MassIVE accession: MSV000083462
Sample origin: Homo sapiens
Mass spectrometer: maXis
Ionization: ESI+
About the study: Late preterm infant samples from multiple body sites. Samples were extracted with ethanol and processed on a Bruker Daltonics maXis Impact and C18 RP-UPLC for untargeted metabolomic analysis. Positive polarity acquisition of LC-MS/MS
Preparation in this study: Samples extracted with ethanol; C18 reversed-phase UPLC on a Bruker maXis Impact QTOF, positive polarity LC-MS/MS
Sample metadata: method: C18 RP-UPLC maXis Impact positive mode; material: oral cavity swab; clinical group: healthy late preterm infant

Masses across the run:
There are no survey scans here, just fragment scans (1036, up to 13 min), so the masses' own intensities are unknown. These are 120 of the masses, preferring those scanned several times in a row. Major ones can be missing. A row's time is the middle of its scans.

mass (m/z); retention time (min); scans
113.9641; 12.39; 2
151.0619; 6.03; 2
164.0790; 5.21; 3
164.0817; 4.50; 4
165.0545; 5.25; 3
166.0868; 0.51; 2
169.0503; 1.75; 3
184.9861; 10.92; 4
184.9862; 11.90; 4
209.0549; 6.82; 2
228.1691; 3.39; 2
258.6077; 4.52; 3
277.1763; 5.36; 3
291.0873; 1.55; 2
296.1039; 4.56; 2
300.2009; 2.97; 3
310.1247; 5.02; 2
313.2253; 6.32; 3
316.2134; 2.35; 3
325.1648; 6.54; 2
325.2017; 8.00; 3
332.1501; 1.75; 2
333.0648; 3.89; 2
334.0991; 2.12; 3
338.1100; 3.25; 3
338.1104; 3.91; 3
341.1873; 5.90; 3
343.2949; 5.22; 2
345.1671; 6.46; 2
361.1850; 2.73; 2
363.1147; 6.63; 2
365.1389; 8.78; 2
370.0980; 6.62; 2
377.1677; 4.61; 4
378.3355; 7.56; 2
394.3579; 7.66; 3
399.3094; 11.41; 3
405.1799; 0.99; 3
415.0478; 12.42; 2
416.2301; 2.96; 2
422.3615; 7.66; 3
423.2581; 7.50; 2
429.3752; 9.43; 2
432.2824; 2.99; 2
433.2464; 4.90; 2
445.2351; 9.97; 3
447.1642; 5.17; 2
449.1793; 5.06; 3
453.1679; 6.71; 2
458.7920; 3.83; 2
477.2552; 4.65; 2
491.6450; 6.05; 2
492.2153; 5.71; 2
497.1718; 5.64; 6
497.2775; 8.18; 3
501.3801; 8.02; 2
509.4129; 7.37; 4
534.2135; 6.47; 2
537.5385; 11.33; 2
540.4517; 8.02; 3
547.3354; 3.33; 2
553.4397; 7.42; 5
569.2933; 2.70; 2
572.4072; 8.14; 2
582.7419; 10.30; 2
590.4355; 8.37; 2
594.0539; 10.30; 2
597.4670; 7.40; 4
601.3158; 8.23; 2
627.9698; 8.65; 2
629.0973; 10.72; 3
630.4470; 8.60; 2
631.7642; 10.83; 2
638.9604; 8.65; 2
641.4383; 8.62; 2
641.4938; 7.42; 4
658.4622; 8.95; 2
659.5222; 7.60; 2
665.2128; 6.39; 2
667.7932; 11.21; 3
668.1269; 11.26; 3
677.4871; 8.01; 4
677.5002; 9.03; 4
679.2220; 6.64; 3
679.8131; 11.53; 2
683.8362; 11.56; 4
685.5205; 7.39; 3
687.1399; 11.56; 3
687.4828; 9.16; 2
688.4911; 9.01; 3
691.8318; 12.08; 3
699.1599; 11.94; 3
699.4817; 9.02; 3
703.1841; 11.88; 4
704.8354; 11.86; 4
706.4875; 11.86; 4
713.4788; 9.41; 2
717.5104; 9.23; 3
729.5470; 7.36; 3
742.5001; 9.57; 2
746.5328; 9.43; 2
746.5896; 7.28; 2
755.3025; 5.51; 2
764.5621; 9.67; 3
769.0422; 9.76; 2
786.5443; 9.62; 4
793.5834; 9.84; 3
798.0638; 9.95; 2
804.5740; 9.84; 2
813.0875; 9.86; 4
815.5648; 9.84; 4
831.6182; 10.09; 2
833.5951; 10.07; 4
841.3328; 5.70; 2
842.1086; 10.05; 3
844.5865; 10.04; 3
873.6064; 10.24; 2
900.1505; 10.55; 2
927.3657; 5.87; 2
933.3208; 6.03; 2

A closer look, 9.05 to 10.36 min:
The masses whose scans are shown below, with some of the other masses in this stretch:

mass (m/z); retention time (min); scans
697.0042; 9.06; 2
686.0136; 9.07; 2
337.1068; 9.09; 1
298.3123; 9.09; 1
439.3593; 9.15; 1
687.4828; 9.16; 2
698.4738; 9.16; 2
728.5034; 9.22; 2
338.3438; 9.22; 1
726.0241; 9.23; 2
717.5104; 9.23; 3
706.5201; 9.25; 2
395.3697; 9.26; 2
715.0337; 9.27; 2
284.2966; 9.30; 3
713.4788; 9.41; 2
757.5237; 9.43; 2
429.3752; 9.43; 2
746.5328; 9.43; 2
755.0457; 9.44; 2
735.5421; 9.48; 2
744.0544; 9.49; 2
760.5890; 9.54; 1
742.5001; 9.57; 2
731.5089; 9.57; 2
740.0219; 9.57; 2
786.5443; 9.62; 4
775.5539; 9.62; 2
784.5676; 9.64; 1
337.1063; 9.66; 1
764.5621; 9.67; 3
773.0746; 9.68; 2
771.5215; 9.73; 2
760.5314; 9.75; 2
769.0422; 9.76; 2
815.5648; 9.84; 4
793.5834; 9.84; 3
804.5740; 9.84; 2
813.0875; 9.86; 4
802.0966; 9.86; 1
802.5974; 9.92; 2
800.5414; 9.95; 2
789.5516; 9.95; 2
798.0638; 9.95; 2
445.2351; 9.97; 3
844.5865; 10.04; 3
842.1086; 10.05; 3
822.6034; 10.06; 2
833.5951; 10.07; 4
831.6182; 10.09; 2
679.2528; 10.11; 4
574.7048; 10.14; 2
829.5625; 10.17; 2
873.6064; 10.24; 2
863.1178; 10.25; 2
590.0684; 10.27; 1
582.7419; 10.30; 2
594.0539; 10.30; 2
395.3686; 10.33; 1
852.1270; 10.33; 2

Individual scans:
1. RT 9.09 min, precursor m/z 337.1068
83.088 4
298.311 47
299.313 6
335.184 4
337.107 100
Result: Tentative composition C18H18NaO5+. This scan alone may not settle the call.

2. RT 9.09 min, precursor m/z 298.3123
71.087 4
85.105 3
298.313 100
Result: Composition C19H40NO+; not identified further. (p = 1.00).
Assigned peaks: 71.087: C5H11+ | 298.313: C19H40NO+ precursor

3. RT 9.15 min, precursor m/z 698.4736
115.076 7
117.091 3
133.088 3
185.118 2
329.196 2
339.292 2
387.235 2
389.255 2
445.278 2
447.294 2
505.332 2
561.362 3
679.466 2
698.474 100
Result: C38H69NO8P+; most likely C38H68NO8P as [M+H]+. No structure assigned. This scan alone may not settle the call. (p = 0.74).
Assigned peaks: 115.076: C6H11O2+ | 117.091: C6H13O2+ | 185.118: C10H17O3+ | 339.292: C21H39O3+ | 387.235: C20H36O5P+ | 505.332: C26H50O7P+ (loss of C12H19NO) | 561.362: C29H54O8P+ (loss of C9H15N) | 698.474: C38H69NO8P+ precursor

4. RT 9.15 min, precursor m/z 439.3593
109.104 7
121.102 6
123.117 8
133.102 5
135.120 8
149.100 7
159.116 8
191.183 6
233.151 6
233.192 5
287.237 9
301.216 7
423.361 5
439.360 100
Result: C30H47O2+; most likely C30H46O2 as [M+H]+. No structure assigned. (p = 0.77). Likely class: Prenol lipids. This scan alone may not settle the call.
Structure candidates for C30H46O2 [M+H]+, most likely first: Olean-12-ene-3,11-dione, CC1(C)CCC2(C)CCC3(C)C(=CC(=O)C4C5(C)CCC(=O)C(C)(C)C5CCC43C)C2C1: 7% | CC1(CO)CCC2(C)CCC3(C)C(=CC(=O)C4C5(C)CC=CC(C)(C)C5CCC43C)C2C1: 3% | CC1CCC2(C)CCC3(C)C(=CC(=O)C4C5(C)CCC(=O)C(C)(C)C5CCC43C)C2C1C: 3% | none of these: 87%
Assigned peaks: 121.102: C9H13+ | 123.117: C9H15+ | 133.102: C10H13+ | 191.183: C14H23+ | 233.192: C16H25O+ | 287.237: C20H31O+ (loss of C10H16O) | 301.216: C20H29O2+ (loss of C10H18) | 439.360: C30H47O2+ precursor

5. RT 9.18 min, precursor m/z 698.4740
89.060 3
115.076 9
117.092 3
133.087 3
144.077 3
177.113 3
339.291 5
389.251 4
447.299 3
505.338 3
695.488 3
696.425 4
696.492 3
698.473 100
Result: C38H69NO8P+; most likely C38H68NO8P as [M+H]+. No structure assigned. This scan alone may not settle the call. (p = 0.77).
Assigned peaks: 115.076: C6H11O2+ | 117.092: C6H13O2+ | 339.291: C21H39O3+ | 505.338: C26H50O7P+ (loss of C12H19NO) | 698.473: C38H69NO8P+ precursor

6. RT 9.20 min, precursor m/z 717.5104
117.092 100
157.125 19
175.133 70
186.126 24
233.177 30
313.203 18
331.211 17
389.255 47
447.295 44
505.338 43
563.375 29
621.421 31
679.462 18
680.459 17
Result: Formula candidates: C39H74O9P+ 0.31. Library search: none.

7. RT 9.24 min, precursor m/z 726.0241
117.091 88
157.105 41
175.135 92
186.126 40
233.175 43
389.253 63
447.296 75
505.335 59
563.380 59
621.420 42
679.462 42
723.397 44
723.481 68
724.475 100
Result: Formula: undetermined. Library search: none.

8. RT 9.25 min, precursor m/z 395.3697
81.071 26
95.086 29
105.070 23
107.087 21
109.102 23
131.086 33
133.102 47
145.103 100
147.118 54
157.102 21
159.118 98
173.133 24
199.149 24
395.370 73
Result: Tentative composition C29H47+. (p = 0.88). Likely class: Steroids and steroid derivatives.
Structure candidates, most likely first: Ikshusterol, CCC(CCC(C)C1CCC2C3C(O)C=C4CC(O)CCC4(C)C3CCC12C)C(C)C as [M+H-2H2O]+: 19% | Stigmast-4-ene-3,6-diol, CCC(CCC(C)C1CCC2C3CC(O)C4=CC(O)CCC4(C)C3CCC12C)C(C)C as [M+H-2H2O]+: 4% | CCC(CCC(C)C1CCC2C3C=CC4=CC=CCC4(C)C3CCC12C)C(C)C as [M+H]+: 4% | none of these: 73%
Assigned peaks: 81.071: C6H9+ | 95.086: C7H11+ | 105.070: C8H9+ | 107.087: C8H11+ | 109.102: C8H13+ | 131.086: C10H11+ | 133.102: C10H13+ | 145.103: C11H13+ | 147.118: C11H15+ | 157.102: C12H13+ | 159.118: C12H15+ | 173.133: C13H17+ | 199.149: C15H19+ (loss of C14H28) | 395.370: C29H47+ precursor

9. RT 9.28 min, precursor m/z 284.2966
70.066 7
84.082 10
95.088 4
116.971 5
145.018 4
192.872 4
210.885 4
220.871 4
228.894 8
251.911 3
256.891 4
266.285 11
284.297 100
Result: C18H38NO+; most likely C18H37NO as [M+H]+. No structure assigned.

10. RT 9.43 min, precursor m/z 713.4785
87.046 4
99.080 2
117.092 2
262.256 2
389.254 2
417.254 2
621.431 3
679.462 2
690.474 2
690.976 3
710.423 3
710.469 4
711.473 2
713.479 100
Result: Fragments with one fitting formula: 87.046 C4H7O2+. Formula: undetermined. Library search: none.

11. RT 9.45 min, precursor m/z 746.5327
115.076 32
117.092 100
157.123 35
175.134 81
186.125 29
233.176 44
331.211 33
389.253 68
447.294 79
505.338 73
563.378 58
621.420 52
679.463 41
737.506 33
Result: Formula candidates: C40H77NO9P+ 0.23. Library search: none.

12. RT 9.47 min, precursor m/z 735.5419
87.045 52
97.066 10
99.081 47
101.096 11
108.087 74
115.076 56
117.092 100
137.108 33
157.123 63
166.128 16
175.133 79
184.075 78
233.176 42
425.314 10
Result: Tentative composition C42H76N2O6P+. This scan alone may not settle the call. (p = 0.80).
Assigned peaks: 87.045: C4H7O2+ | 97.066: C6H9O+ | 99.081: C6H11O+ | 101.096: C6H13O+ | 115.076: C6H11O2+ | 117.092: C6H13O2+ | 137.108: C8H13N2+ | 157.123: C9H17O2+ | 175.133: C9H19O3+ | 184.075: C5H15NO4P+ | 425.314: C20H46N2O5P+

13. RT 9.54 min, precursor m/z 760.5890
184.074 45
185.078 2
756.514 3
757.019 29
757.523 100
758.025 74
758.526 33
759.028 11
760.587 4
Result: Tentative composition C42H83NO8P+. This scan alone may not settle the call. Some main peaks are unassigned, so the spectrum may be mixed.

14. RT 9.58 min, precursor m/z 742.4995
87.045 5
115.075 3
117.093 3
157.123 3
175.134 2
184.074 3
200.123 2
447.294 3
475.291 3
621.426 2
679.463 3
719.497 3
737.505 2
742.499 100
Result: Fragments with one fitting formula: 87.045 C4H7O2+. Formula candidates: C40H73NO9P+ 0.19. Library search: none.

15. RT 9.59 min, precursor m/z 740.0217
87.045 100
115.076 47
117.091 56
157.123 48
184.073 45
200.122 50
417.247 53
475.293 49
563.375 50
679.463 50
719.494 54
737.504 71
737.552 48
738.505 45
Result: Fragments with one fitting formula: 87.045 C4H7O2+. Formula: undetermined. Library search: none.

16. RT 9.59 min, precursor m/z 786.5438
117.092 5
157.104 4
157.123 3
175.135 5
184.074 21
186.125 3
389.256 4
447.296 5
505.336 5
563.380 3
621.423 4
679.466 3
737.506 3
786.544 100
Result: Tentative composition C44H78NNaO7P+. This ion alone may not settle the call. (p = 0.73).
Assigned peaks: 117.092: C6H13O2+ | 157.123: C9H17O2+ | 175.135: C9H19O3+ | 186.125: C11H17NNa+ | 786.544: C44H78NNaO7P+ precursor

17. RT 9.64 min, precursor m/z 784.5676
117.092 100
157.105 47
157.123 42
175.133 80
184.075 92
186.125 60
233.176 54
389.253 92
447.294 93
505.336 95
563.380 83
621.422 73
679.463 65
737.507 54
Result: [M]+ of C44H83NO6PS; a weak lead is arachidonoyl monothiophosphatidylcholine, CCCCCC=CCC=CCC=CCC=CCCCC(=O)SC(COCCCCCCCCCCCCCCCC)COP(=O)(O)OCC[N+](C)(C)C or something close to it. This scan alone may not settle the call. (p = 0.59).
Structure candidates for C44H83NO6PS [M]+, most likely first: arachidonoyl monothiophosphatidylcholine, CCCCCC=CCC=CCC=CCC=CCCCC(=O)SC(COCCCCCCCCCCCCCCCC)COP(=O)(O)OCC[N+](C)(C)C: 33% | none of these: 67%
Assigned peaks: 117.092: C6H13O2+ | 157.105: C9H17S+ | 157.123: C9H17O2+ | 175.133: C9H19O3+

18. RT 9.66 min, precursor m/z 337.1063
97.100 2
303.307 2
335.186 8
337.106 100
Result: Tentative composition C18H18NaO5+. This scan alone may not settle the call.

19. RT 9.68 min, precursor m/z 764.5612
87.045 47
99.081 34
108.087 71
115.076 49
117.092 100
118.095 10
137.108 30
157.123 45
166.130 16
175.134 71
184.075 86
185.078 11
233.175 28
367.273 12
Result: [M+H]+ of PC O-36:6, C44H78NO7P (rule-based lipid annotation).
Assigned peaks: 87.045: C4H7O2+ | 99.081: C6H11O+ | 115.076: C6H11O2+ | 117.092: C6H13O2+ | 157.123: C9H17O2+ | 175.134: C9H19O3+ | 184.075: C5H15NO4P+ | 233.175: C12H25O4+

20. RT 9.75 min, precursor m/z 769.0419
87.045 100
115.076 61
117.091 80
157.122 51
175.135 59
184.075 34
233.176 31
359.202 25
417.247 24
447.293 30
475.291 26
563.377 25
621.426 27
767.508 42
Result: Fragments with one fitting formula: 87.045 C4H7O2+. Formula: undetermined. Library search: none.

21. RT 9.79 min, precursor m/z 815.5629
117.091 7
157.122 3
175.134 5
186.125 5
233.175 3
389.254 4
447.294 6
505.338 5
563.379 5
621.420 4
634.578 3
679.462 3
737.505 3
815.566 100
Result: Tentative composition C46H81NaO8P+. This ion alone may not settle the call. (p = 0.78).
Assigned peaks: 117.091: C6H13O2+ | 157.122: C9H17O2+ | 175.134: C9H19O3+ | 233.175: C12H25O4+ | 815.566: C46H81NaO8P+ precursor

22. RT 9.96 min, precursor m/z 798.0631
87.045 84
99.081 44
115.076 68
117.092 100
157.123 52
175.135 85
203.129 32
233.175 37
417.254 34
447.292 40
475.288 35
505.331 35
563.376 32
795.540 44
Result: Fragments with one fitting formula: 87.045 C4H7O2+. Formula: undetermined. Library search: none.

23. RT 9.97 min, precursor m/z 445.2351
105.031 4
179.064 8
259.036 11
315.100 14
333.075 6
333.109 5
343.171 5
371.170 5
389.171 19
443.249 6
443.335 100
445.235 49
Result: Tentative composition C20H39NaO7P+.

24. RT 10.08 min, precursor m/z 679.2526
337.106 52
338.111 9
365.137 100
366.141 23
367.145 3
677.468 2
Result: Formula candidates: C40H39O10+ 0.16. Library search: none.

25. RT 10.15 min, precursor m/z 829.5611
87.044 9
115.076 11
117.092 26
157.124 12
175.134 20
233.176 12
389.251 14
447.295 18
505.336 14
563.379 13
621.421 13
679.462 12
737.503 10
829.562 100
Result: Fragments with one fitting formula: 87.044 C4H7O2+. Formula: undetermined. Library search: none.

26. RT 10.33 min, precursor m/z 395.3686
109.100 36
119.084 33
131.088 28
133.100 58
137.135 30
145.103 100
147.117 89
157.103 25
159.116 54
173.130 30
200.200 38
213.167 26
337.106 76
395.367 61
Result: C29H47+; most likely C29H50O2 as [M+H-2H2O]+. No structure assigned. (p = 0.81). Likely class: Steroids and steroid derivatives. This scan alone may not settle the call.
Assigned peaks: 109.100: C8H13+ | 131.088: C10H11+ | 133.100: C10H13+ | 137.135: C10H17+ | 145.103: C11H13+ | 147.117: C11H15+ | 157.103: C12H13+ | 159.116: C12H15+ | 213.167: C16H21+ (loss of C13H26) | 395.367: C29H47+ precursor

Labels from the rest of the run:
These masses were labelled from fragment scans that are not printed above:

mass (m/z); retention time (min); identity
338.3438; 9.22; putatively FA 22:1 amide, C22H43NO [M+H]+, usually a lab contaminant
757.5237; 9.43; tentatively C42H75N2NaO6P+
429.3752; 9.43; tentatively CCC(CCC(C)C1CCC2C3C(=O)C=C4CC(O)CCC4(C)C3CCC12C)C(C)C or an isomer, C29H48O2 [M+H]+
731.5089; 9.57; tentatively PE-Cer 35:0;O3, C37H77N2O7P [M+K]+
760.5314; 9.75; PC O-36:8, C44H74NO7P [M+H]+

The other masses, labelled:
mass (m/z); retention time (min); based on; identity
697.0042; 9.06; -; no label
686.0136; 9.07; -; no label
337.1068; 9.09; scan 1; tentatively C18H18NaO5+
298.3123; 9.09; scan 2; C19H40NO+
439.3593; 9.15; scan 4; probably C30H46O2 [M+H]+
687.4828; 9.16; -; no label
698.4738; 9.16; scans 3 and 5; probably C38H68NO8P [M+H]+
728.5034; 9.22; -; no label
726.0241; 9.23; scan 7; no label
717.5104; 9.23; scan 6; no label
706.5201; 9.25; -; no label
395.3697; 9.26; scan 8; tentatively C29H47+
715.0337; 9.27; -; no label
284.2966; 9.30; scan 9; probably C18H37NO [M+H]+
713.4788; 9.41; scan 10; no label
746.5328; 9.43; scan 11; no label
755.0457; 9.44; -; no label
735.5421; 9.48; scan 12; tentatively C42H76N2O6P+
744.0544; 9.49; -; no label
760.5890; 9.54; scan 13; tentatively C42H83NO8P+ (the spectrum may be mixed)
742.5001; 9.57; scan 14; no label
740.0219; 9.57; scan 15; no label
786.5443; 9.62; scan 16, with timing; probably [M+Na]+ of the molecule that gives 764.5621 (PC O-36:6)
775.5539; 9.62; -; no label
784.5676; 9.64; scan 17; tentatively arachidonoyl monothiophosphatidylcholine or an isomer, C44H83NO6PS [M]+
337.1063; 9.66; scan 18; tentatively C18H18NaO5+
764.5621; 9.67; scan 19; PC O-36:6, C44H78NO7P [M+H]+
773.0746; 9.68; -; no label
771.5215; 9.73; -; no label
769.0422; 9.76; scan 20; no label
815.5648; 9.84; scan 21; tentatively C46H81NaO8P+
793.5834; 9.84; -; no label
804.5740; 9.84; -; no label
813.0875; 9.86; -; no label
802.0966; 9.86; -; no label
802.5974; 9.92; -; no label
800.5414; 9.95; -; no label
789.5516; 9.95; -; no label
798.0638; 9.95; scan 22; no label
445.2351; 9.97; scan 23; tentatively C20H39NaO7P+
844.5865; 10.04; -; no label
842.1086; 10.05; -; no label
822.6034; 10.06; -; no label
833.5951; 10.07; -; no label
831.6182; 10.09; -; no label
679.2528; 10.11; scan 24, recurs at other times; no label (perhaps background, or a peak's tail)
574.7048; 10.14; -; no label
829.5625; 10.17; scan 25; no label
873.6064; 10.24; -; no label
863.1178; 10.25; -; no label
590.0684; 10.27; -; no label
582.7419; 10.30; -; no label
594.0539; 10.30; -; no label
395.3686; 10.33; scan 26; probably C29H50O2 [M+H-2H2O]+
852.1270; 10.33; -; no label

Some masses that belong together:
- At 9.67 min, 2 masses probably come from one molecule, PC O-36:6 (C44H78NO7P): 764.5621 [M+H]+ and 786.5443 [M+Na]+.